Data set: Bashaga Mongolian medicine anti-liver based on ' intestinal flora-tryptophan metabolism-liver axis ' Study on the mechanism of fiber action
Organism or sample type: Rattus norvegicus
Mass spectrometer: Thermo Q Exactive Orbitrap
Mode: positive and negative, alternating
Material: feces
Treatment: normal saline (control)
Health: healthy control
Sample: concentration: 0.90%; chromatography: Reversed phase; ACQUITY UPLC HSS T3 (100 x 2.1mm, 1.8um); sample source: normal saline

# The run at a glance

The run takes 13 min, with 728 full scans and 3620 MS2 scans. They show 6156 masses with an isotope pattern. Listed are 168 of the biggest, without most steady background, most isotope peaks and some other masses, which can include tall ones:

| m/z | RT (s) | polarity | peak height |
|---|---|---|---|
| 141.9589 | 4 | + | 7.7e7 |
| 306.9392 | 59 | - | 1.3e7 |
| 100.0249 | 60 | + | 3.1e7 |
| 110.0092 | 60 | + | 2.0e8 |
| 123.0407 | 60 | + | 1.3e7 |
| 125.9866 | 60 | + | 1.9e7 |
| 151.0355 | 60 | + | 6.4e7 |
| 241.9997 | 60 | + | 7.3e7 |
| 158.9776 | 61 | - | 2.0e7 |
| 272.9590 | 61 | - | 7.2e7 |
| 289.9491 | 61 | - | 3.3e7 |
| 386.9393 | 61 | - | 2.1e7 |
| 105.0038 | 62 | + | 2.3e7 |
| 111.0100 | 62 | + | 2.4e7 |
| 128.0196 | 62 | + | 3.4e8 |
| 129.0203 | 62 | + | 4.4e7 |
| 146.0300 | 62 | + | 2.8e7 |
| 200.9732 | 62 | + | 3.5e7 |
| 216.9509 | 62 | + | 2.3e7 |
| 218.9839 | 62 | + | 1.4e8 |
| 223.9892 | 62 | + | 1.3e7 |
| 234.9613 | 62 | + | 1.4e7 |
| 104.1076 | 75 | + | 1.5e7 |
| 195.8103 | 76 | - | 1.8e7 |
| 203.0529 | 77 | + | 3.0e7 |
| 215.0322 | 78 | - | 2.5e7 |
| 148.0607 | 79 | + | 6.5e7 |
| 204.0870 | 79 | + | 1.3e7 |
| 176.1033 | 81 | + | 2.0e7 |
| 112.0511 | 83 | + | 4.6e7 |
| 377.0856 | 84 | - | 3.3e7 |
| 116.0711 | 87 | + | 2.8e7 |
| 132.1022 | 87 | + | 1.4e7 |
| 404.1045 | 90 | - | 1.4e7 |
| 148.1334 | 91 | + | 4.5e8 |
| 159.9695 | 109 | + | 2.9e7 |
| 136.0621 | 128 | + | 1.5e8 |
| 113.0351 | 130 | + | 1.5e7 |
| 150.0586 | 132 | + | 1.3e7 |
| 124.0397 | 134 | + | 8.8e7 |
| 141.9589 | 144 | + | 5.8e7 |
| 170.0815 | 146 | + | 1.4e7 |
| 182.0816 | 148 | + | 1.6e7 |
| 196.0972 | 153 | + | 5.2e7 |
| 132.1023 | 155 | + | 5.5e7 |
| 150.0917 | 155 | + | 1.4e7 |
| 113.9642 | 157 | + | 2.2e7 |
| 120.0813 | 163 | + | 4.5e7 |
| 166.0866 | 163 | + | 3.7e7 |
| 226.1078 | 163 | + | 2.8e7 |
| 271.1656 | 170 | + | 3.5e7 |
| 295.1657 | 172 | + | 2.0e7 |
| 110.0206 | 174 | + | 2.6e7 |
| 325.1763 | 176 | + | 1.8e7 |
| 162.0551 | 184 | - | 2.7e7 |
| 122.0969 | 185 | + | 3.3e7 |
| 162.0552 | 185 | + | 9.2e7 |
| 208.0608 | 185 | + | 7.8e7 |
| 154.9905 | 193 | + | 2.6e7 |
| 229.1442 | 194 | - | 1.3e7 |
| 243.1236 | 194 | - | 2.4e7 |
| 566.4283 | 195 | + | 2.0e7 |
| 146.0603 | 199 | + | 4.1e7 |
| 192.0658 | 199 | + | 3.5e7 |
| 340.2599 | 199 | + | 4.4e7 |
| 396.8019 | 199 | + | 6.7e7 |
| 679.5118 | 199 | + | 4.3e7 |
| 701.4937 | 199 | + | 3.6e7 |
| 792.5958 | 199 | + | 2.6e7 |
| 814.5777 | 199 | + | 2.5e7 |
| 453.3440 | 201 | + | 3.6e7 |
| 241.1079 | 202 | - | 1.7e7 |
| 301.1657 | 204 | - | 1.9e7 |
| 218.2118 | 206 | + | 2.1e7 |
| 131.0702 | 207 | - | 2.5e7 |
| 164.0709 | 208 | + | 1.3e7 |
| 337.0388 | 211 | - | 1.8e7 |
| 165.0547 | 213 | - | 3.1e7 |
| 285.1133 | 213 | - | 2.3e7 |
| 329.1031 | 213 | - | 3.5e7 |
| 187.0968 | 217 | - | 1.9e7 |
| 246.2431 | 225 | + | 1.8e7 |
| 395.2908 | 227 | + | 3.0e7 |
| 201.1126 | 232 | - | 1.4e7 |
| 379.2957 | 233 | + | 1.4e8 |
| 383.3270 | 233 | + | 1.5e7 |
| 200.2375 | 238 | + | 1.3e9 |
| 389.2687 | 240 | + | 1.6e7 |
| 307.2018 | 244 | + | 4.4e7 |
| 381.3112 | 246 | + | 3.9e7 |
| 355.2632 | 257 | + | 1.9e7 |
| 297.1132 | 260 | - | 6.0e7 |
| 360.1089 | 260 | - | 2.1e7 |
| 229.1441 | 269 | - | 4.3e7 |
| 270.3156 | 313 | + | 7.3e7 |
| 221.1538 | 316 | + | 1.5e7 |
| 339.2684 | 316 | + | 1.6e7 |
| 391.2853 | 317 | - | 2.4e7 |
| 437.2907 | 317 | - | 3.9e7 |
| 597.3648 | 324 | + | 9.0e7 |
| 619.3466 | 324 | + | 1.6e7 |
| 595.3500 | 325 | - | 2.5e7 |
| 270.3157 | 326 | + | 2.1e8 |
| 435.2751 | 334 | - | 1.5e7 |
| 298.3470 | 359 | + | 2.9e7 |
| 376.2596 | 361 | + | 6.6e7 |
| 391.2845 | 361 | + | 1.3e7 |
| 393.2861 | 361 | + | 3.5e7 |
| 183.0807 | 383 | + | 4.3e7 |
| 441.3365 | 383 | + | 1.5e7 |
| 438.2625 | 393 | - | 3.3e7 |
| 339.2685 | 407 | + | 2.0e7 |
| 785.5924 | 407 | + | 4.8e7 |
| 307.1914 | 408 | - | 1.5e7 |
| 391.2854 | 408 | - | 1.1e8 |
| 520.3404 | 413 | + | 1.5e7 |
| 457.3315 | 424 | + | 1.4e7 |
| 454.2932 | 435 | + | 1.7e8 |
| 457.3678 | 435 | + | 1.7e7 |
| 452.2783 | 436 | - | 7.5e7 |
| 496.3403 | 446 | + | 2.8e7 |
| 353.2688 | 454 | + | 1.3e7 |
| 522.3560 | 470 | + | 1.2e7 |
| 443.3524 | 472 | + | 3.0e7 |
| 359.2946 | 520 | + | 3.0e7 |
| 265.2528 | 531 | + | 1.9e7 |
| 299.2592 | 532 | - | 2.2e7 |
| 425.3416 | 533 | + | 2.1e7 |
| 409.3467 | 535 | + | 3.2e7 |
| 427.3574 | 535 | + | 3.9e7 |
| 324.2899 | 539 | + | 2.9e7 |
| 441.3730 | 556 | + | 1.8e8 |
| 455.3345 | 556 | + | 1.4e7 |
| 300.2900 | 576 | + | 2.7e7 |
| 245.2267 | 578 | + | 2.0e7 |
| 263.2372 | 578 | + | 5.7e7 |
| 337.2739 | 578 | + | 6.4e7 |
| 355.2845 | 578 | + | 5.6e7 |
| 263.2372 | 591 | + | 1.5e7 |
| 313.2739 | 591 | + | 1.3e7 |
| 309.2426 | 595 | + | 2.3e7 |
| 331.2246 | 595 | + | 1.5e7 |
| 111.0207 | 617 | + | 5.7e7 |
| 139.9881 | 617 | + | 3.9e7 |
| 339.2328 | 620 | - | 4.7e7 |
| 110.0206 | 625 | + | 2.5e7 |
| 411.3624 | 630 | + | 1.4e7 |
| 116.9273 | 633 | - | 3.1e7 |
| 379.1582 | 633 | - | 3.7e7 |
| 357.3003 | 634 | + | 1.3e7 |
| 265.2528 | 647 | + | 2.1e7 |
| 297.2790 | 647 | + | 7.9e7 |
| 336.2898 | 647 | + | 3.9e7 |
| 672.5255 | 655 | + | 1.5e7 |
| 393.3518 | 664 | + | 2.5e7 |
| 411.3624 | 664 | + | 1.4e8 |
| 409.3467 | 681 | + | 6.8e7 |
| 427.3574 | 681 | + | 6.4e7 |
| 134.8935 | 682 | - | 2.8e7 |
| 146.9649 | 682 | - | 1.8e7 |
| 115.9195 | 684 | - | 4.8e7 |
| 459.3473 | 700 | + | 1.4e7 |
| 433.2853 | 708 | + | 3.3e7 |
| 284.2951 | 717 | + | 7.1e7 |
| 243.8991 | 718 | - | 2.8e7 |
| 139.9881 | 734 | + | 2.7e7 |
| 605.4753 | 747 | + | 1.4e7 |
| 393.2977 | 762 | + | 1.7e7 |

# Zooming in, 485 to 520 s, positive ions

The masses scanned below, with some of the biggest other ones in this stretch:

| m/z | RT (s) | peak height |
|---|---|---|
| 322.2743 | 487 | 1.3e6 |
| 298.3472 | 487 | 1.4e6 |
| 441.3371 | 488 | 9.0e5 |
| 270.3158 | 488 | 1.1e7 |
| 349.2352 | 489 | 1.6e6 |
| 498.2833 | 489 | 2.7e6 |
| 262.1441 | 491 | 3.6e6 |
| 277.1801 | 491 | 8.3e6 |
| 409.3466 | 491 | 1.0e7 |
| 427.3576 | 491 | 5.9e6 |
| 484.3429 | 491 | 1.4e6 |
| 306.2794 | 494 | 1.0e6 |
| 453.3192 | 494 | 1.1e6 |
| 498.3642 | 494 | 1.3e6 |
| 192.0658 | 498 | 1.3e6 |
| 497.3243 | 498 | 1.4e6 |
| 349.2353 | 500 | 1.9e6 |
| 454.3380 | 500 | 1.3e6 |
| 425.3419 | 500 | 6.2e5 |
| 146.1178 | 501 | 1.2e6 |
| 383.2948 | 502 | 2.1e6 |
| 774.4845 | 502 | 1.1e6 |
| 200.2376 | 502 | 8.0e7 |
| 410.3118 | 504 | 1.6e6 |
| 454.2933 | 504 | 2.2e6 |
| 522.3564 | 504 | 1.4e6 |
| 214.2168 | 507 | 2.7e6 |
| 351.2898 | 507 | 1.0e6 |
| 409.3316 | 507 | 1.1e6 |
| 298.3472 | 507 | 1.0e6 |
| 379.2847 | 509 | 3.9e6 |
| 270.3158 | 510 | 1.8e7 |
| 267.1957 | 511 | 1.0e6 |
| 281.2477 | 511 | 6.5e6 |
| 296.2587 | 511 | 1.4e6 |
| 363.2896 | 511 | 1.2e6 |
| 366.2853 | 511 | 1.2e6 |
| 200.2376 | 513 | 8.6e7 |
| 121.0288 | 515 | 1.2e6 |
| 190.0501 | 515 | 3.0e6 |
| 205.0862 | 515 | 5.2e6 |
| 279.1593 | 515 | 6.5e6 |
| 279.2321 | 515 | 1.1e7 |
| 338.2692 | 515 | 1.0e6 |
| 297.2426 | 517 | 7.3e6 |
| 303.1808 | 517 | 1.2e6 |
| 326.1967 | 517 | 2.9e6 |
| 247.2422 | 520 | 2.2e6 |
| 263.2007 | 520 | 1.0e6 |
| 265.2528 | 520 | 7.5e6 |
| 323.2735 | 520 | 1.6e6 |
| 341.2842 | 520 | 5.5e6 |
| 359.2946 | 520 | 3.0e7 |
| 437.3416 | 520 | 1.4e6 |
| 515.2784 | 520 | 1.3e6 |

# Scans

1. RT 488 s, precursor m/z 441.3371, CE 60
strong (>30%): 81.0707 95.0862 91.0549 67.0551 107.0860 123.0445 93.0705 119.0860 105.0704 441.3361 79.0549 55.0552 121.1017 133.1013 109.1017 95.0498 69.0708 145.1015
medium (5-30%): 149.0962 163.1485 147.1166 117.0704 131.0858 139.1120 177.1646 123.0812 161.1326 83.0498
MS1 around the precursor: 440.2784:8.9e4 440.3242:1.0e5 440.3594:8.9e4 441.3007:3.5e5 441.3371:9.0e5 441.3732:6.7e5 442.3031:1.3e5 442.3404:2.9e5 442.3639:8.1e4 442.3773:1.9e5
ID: Ranked ion formulas (unconfirmed): C29H45O3+, score 0.92. If C29H45O3+: assigned ions: 177.1646 C13H21+, 163.1485 C12H19+, 161.1326 C12H17+, 149.0962 C10H13O+, 145.1015 C11H13+, 139.1120 C9H15O+, 133.1013 C10H13+, 131.0858 C10H11+, 123.0812 C8H11O+, 123.0445 C7H7O2+, 121.1017 C9H13+, 119.0860 C9H11+, 117.0704 C9H9+, 109.1017 C8H13+, 107.0860 C8H11+, 105.0704 C8H9+, 95.0862 C7H11+, 95.0498 C6H7O+, 93.0705 C7H9+, 91.0549 C7H7+, 83.0498 C5H7O+, 81.0707 C6H9+, 79.0549 C6H7+, 69.0708 C5H9+, 67.0551 C5H7+, 55.0552 C4H7+. The spectrum may be mixed.

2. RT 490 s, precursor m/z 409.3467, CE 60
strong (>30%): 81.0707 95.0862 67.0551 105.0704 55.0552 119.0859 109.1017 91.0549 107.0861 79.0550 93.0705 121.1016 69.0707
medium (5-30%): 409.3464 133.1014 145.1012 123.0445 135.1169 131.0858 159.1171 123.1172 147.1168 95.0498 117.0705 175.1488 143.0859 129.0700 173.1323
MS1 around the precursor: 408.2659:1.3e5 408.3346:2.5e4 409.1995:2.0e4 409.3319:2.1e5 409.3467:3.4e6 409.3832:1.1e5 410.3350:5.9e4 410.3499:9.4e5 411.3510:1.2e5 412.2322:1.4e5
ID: Level 3: related to the [M+H-2H2O]+ ion of Protopanaxadiol, CC(C)=CCCC(C)(O)C1CCC2(C)C1C(O)CC1C3(C)CCC(O)C(C)(C)C3CCC12C, with -CH4 (-16.0313 Da). Ion formula C29H45O+. Treat the relationship as a lead only.
Peak assignments: 409.3464 precursor | 175.1488 C13H19+ | 159.1171 C12H15+ | 147.1168 C11H15+ | 145.1012 C11H13+ | 143.0859 C11H11+ | 135.1169 C10H15+ | 133.1014 C10H13+ | 131.0858 C10H11+ | 129.0700 C10H9+ | 123.1172 C9H15+ | 121.1016 C9H13+ | 119.0859 C9H11+ | 117.0705 C9H9+ | 109.1017 C8H13+ | 107.0861 C8H11+ | 105.0704 C8H9+ | 95.0862 C7H11+ | 95.0498 C6H7O+ | 93.0705 C7H9+ | 91.0549 C7H7+ | 81.0707 C6H9+ | 79.0550 C6H7+ | 69.0707 C5H9+ | 67.0551 C5H7+ | 55.0552 C4H7+

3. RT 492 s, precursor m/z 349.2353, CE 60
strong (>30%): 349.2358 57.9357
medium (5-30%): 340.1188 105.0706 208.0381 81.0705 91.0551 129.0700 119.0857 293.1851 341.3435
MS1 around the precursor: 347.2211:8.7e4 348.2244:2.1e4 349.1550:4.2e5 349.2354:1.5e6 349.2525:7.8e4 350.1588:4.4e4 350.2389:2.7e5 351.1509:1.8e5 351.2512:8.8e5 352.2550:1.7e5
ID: Ion formula probably C19H34NaO4+. This ion alone may not settle the call.

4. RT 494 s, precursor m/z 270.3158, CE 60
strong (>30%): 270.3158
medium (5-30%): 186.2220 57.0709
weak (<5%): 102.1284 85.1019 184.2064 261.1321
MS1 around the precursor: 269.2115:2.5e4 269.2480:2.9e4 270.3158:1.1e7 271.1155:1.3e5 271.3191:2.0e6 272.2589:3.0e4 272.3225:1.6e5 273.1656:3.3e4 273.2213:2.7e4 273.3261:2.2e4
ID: Ion formula C18H40N+; adduct and structure open.
Peak assignments: 270.3158 precursor | 186.2220 C12H28N+ loss of C6H12 | 184.2064 C12H26N+ loss of C6H14 | 102.1284 C6H16N+ | 85.1019 C6H13+ | 57.0709 C4H9+

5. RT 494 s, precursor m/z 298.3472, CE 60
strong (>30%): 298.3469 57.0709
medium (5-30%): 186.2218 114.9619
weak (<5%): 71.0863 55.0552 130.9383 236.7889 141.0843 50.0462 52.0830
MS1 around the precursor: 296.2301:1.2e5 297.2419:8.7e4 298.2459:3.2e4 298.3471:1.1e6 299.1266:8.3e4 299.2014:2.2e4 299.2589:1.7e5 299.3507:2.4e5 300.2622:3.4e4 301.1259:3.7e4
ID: Ion formula C20H44N+; adduct and structure open.
Peak assignments: 298.3469 precursor | 186.2218 C12H28N+ | 71.0863 C5H11+ | 57.0709 C4H9+ | 55.0552 C4H7+

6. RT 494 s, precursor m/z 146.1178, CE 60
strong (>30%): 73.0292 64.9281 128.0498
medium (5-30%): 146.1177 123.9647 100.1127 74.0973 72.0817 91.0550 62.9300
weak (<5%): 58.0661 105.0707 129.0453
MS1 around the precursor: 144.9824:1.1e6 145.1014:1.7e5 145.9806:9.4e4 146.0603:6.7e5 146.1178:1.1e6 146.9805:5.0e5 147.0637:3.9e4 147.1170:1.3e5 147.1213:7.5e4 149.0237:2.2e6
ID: Ion formula C7H16NO2+; adduct and structure open.
Peak assignments: 146.1177 precursor | 100.1127 C6H14N+ loss of CH2O2 | 74.0973 C4H12N+ loss of C3H4O2 | 73.0292 C3H5O2+ loss of C4H11N | 72.0817 C4H10N+ loss of C3H6O2 | 58.0661 C3H8N+ loss of C4H8O2

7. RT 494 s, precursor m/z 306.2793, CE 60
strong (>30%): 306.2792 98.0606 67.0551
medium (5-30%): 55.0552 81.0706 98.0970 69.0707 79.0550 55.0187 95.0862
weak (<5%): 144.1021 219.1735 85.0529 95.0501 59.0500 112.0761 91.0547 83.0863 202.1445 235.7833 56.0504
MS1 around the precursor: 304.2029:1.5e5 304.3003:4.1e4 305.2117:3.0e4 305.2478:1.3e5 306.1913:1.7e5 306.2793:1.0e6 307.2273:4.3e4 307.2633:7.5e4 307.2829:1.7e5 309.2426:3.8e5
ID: Ion formula C20H36NO+; adduct and structure open.
Peak assignments: 306.2792 precursor | 112.0761 C6H10NO+ | 98.0970 C6H12N+ | 98.0606 C5H8NO+ | 95.0862 C7H11+ | 95.0501 C6H7O+ | 91.0547 C7H7+ | 83.0863 C6H11+ | 81.0706 C6H9+ | 79.0550 C6H7+ | 69.0707 C5H9+ | 67.0551 C5H7+ | 59.0500 C3H7O+ | 56.0504 C3H6N+ | 55.0552 C4H7+ | 55.0187 C3H3O+

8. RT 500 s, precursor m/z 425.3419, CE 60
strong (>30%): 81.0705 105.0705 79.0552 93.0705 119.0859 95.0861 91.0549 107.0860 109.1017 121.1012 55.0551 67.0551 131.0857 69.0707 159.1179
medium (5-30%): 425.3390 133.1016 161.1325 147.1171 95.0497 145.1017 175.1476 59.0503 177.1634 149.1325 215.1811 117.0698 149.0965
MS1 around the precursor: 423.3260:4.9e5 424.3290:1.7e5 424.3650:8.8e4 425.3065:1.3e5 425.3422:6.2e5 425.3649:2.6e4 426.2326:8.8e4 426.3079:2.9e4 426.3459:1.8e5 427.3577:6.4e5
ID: Ion formula C29H45O2+; adduct and structure open.
Peak assignments: 425.3390 precursor | 215.1811 C16H23+ | 161.1325 C12H17+ | 159.1179 C12H15+ | 149.1325 C11H17+ | 149.0965 C10H13O+ | 147.1171 C11H15+ | 145.1017 C11H13+ | 133.1016 C10H13+ | 131.0857 C10H11+ | 121.1012 C9H13+ | 119.0859 C9H11+ | 117.0698 C9H9+ | 109.1017 C8H13+ | 107.0860 C8H11+ | 105.0705 C8H9+ | 95.0861 C7H11+ | 95.0497 C6H7O+ | 93.0705 C7H9+ | 91.0549 C7H7+ | 81.0705 C6H9+ | 79.0552 C6H7+ | 69.0707 C5H9+ | 67.0551 C5H7+ | 59.0503 C3H7O+ | 55.0551 C4H7+

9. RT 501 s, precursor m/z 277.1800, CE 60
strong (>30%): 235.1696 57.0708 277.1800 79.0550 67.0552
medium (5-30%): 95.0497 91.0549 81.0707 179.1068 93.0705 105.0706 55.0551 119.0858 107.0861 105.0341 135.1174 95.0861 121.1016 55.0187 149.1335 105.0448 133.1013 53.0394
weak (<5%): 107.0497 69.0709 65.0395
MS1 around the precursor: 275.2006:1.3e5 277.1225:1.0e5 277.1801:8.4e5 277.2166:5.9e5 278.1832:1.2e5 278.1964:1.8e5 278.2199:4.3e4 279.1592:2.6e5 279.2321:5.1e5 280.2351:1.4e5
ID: Ion formula C17H25O3+; adduct and structure open.
Peak assignments: 277.1800 precursor | 235.1696 C15H23O2+ loss of C2H2O | 179.1068 C11H15O2+ loss of C6H10O | 149.1335 C11H17+ | 135.1174 C10H15+ | 133.1013 C10H13+ | 121.1016 C9H13+ | 119.0858 C9H11+ | 107.0861 C8H11+ | 107.0497 C7H7O+ | 105.0706 C8H9+ | 105.0341 C7H5O+ | 95.0861 C7H11+ | 95.0497 C6H7O+ | 93.0705 C7H9+ | 91.0549 C7H7+ | 81.0707 C6H9+ | 79.0550 C6H7+ | 69.0709 C5H9+ | 67.0552 C5H7+ | 57.0708 C4H9+ | 55.0551 C4H7+ | 55.0187 C3H3O+ | 53.0394 C4H5+

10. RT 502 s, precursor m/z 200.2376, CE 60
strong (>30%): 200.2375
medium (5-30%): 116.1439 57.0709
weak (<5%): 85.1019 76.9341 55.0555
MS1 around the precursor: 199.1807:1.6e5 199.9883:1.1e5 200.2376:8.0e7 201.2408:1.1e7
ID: Ion formula C13H30N+; adduct and structure open.
Peak assignments: 200.2375 precursor | 116.1439 C7H18N+ loss of C6H12 | 85.1019 C6H13+ | 57.0709 C4H9+

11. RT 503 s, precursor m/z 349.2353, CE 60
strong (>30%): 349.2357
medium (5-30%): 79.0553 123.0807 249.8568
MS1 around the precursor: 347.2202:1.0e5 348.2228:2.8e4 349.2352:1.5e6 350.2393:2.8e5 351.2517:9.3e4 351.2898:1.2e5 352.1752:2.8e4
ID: Ion formula C19H34NaO4+; adduct and structure open. This ion alone may not settle the call.
Peak assignments: 349.2357 precursor | 123.0807 C8H11O+ | 79.0553 C6H7+

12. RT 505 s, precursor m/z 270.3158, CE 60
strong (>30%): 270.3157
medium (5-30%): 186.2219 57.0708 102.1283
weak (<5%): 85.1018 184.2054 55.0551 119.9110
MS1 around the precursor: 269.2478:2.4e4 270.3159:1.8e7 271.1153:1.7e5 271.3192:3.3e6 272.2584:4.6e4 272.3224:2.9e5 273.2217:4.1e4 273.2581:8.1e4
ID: Ion formula C18H40N+; adduct and structure open. Likely class: Organonitrogen compounds.
Peak assignments: 270.3157 precursor | 186.2219 C12H28N+ loss of C6H12 | 102.1283 C6H16N+ | 85.1018 C6H13+ | 57.0708 C4H9+

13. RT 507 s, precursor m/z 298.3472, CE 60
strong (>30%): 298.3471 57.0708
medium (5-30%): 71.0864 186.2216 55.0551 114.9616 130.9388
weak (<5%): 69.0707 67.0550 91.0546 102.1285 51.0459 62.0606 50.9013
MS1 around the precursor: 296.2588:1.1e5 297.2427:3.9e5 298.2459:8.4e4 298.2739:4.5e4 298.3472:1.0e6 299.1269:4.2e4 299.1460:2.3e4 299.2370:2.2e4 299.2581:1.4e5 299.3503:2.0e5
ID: Ion formula C20H44N+; adduct and structure open.
Peak assignments: 298.3471 precursor | 102.1285 C6H16N+ | 71.0864 C5H11+ | 69.0707 C5H9+ | 57.0708 C4H9+ | 55.0551 C4H7+

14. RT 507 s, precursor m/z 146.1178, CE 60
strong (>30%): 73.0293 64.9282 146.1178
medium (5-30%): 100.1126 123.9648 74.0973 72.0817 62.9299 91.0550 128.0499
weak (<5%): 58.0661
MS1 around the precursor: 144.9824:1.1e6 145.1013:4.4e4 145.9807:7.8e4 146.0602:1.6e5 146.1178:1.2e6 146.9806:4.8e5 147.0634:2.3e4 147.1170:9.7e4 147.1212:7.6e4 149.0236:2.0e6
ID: Ion formula C7H16NO2+; adduct and structure open.
Peak assignments: 146.1178 precursor | 100.1126 C6H14N+ loss of CH2O2 | 74.0973 C4H12N+ loss of C3H4O2 | 73.0293 C3H5O2+ loss of C4H11N | 72.0817 C4H10N+ loss of C3H6O2

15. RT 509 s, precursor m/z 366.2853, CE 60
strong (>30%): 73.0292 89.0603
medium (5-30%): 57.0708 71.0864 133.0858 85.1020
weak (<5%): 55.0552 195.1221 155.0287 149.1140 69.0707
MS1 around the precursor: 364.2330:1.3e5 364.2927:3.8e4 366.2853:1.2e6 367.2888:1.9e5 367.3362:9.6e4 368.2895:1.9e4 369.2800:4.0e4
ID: Ion C18H40NO6+, likely [M+NH4]+ of C18H36O6; structure open.
Peak assignments: 133.0858 C6H13O3+ | 89.0603 C4H9O2+ | 85.1020 C6H13+ | 73.0292 C3H5O2+ | 71.0864 C5H11+ | 57.0708 C4H9+

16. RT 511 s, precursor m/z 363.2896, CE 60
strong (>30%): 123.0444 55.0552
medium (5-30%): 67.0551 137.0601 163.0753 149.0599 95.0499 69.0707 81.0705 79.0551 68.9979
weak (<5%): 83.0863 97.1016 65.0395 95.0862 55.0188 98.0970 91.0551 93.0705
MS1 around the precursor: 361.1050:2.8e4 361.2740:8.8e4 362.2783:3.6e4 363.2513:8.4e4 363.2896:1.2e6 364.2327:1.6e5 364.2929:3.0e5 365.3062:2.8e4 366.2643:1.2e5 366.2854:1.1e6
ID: Ion formula C23H39O3+; adduct and structure open.
Peak assignments: 163.0753 C10H11O2+ | 149.0599 C9H9O2+ | 137.0601 C8H9O2+ | 123.0444 C7H7O2+ | 95.0499 C6H7O+ | 81.0705 C6H9+ | 79.0551 C6H7+ | 69.0707 C5H9+ | 68.9979 C3HO2+ | 67.0551 C5H7+ | 55.0552 C4H7+

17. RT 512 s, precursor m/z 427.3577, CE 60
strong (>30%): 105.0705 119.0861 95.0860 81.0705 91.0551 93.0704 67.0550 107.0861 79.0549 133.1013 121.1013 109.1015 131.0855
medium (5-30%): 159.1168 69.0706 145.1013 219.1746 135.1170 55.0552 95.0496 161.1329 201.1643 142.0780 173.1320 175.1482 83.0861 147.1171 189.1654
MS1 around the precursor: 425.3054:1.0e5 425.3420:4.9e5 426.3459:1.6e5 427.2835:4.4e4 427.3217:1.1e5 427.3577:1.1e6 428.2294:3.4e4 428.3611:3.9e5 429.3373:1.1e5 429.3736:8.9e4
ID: Ion formula C29H47O2+; adduct and structure open.
Peak assignments: 219.1746 C15H23O+ | 201.1643 C15H21+ | 189.1654 C14H21+ | 175.1482 C13H19+ | 161.1329 C12H17+ | 159.1168 C12H15+ | 147.1171 C11H15+ | 145.1013 C11H13+ | 135.1170 C10H15+ | 133.1013 C10H13+ | 131.0855 C10H11+ | 121.1013 C9H13+ | 119.0861 C9H11+ | 109.1015 C8H13+ | 107.0861 C8H11+ | 105.0705 C8H9+ | 95.0860 C7H11+ | 95.0496 C6H7O+ | 93.0704 C7H9+ | 91.0551 C7H7+ | 83.0861 C6H11+ | 81.0705 C6H9+ | 79.0549 C6H7+ | 69.0706 C5H9+ | 67.0550 C5H7+ | 55.0552 C4H7+

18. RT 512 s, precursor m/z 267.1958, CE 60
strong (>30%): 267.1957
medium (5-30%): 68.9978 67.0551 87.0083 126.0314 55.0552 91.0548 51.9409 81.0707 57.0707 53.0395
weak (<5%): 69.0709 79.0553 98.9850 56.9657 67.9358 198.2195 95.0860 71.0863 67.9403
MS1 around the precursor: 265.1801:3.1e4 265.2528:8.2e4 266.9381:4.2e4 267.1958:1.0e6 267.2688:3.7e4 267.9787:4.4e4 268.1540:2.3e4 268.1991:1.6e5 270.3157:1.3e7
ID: Ion C16H27O3+, likely [M+H]+ of C16H26O3; structure open.
Peak assignments: 267.1957 precursor | 126.0314 C6H6O3+• | 95.0860 C7H11+ | 91.0548 C7H7+ | 87.0083 C3H3O3+ | 81.0707 C6H9+ | 79.0553 C6H7+ | 71.0863 C5H11+ | 69.0709 C5H9+ | 68.9978 C3HO2+ | 67.0551 C5H7+ | 57.0707 C4H9+ | 55.0552 C4H7+ | 53.0395 C4H5+
Ranked candidates for C16H26O3 [M+H]+: 4-hydroxy-6-undecylpyran-2-one, CCCCCCCCCCCc1cc(O)cc(=O)o1 (48%) | 4-hydroxy-6-(2-methyldecyl)-pyran-2-one, CCCCCCCCC(C)Cc1cc(O)cc(=O)o1 (24%) | 5-hydroxy-6-undecylpyran-2-one, CCCCCCCCCCCc1oc(=O)ccc1O (3%) | none of these (25%)

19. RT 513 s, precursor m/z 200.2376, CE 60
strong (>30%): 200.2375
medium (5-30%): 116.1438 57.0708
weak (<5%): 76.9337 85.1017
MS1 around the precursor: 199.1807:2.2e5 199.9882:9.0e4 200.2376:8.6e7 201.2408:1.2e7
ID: Ion formula C13H30N+; adduct and structure open. Likely class: Organonitrogen compounds.
Peak assignments: 200.2375 precursor | 116.1438 C7H18N+ loss of C6H12 | 85.1017 C6H13+ | 57.0708 C4H9+

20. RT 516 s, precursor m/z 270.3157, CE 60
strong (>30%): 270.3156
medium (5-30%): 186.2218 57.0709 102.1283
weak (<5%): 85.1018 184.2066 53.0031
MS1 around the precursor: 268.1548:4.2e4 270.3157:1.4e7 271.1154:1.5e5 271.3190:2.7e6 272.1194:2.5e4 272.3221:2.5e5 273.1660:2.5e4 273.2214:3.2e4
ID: Ion formula C18H40N+; adduct and structure open.
Peak assignments: 270.3156 precursor | 186.2218 C12H28N+ loss of C6H12 | 184.2066 C12H26N+ loss of C6H14 | 102.1283 C6H16N+ | 85.1018 C6H13+ | 57.0709 C4H9+

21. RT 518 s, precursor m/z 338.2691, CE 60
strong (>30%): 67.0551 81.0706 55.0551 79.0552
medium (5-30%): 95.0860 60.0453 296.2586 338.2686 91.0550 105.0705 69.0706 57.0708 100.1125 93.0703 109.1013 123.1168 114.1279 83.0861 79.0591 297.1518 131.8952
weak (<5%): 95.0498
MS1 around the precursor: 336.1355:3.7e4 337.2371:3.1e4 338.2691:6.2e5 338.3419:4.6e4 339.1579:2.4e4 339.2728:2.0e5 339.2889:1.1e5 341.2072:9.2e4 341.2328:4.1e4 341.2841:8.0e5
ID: Ion formula C20H36NO3+; adduct and structure open.
Peak assignments: 338.2686 precursor | 123.1168 C9H15+ | 114.1279 C7H16N+ | 109.1013 C8H13+ | 105.0705 C8H9+ | 100.1125 C6H14N+ | 95.0860 C7H11+ | 95.0498 C6H7O+ | 93.0703 C7H9+ | 91.0550 C7H7+ | 83.0861 C6H11+ | 81.0706 C6H9+ | 79.0552 C6H7+ | 69.0706 C5H9+ | 67.0551 C5H7+ | 60.0453 C2H6NO+ | 57.0708 C4H9+ | 55.0551 C4H7+
Ranked candidates for C20H35NO3 [M+H]+: 2-acetamidooctadeca-9,12-dienoic acid, CCCCCC=CCC=CCCCCCCC(NC(C)=O)C(=O)O (33%) | [(2S,3R,11E)-2-acetamidohexadeca-11,15-dien-3-yl] acetate, C=CCCC=CCCCCCCCC(OC(C)=O)C(C)NC(C)=O (10%) | none of these (57%)

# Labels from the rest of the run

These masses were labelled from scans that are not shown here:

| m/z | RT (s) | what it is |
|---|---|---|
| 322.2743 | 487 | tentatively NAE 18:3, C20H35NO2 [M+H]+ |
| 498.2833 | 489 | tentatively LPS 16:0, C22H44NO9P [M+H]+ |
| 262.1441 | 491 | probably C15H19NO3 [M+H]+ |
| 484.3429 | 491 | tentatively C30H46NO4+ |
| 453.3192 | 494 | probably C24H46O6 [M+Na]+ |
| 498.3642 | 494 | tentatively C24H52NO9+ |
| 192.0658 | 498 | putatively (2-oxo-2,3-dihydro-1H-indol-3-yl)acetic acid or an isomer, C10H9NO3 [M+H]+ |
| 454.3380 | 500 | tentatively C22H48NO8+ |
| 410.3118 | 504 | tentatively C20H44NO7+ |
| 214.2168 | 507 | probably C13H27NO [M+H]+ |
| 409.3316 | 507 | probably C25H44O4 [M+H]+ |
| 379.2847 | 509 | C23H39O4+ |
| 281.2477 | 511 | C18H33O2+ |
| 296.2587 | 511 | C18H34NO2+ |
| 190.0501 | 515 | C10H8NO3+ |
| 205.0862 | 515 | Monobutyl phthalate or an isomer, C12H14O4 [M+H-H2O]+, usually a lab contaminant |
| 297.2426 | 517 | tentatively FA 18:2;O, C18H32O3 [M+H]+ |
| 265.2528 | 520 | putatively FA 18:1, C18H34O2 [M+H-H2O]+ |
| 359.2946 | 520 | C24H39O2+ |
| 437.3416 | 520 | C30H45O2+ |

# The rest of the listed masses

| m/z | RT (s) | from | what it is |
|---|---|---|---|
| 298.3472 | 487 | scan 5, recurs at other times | C20H44N+ (perhaps background, or a peak's tail) |
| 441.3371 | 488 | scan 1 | no label |
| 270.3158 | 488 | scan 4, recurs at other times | C18H40N+ (perhaps background, or a peak's tail) |
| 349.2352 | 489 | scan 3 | tentatively C19H34NaO4+ |
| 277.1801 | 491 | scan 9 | C17H25O3+ |
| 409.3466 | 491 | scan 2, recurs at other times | C29H45O+ (perhaps background, or a peak's tail) |
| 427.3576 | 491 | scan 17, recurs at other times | C29H47O2+ (perhaps background, or a peak's tail) |
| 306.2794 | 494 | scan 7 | C20H36NO+ |
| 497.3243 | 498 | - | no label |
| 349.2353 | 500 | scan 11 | probably C19H34NaO4+ |
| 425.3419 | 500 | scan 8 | C29H45O2+ |
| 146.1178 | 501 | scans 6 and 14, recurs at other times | C7H16NO2+ (perhaps background, or a peak's tail) |
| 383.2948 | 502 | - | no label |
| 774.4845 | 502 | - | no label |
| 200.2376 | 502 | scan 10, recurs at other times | C13H30N+ (perhaps background, or a peak's tail) |
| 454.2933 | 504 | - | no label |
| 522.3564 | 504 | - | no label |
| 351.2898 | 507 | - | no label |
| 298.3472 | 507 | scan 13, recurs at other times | C20H44N+ (perhaps background, or a peak's tail) |
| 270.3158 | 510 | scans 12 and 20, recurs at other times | C18H40N+ (perhaps background, or a peak's tail) |
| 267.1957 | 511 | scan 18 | probably C16H26O3 [M+H]+ |
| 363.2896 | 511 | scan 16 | C23H39O3+ |
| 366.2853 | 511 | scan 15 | probably C18H36O6 [M+NH4]+ |
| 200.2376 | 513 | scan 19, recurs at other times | C13H30N+ (perhaps background, or a peak's tail) |
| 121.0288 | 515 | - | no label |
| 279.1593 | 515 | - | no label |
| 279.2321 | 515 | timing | probably [M+H-H2O]+ of the molecule that gives 297.2426 (tentatively FA 18:2;O) |
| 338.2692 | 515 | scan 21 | C20H36NO3+ |
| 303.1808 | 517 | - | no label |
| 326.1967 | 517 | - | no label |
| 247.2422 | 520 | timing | probably [M+H-2H2O]+ of the molecule that gives 265.2528 (putatively FA 18:1) |
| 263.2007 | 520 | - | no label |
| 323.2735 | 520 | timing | probably [M+H-2H2O]+ of the molecule that gives 359.2946 (C24H38O2) |
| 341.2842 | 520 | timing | probably [M+H-H2O]+ of the molecule that gives 359.2946 (C24H38O2) |
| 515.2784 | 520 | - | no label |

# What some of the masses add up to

- At 517 s, 2 masses probably come from one molecule, tentatively FA 18:2;O (C18H32O3): 297.2426 [M+H]+ and 279.2321 [M+H-H2O]+.
- At 520 s, 2 masses probably come from one molecule, putatively FA 18:1 (C18H34O2): 265.2528 [M+H-H2O]+ and 247.2422 [M+H-2H2O]+.
- At 520 s, 3 masses probably come from one molecule, C24H38O2: 359.2946 [M+H]+, 341.2842 [M+H-H2O]+ and 323.2735 [M+H-2H2O]+.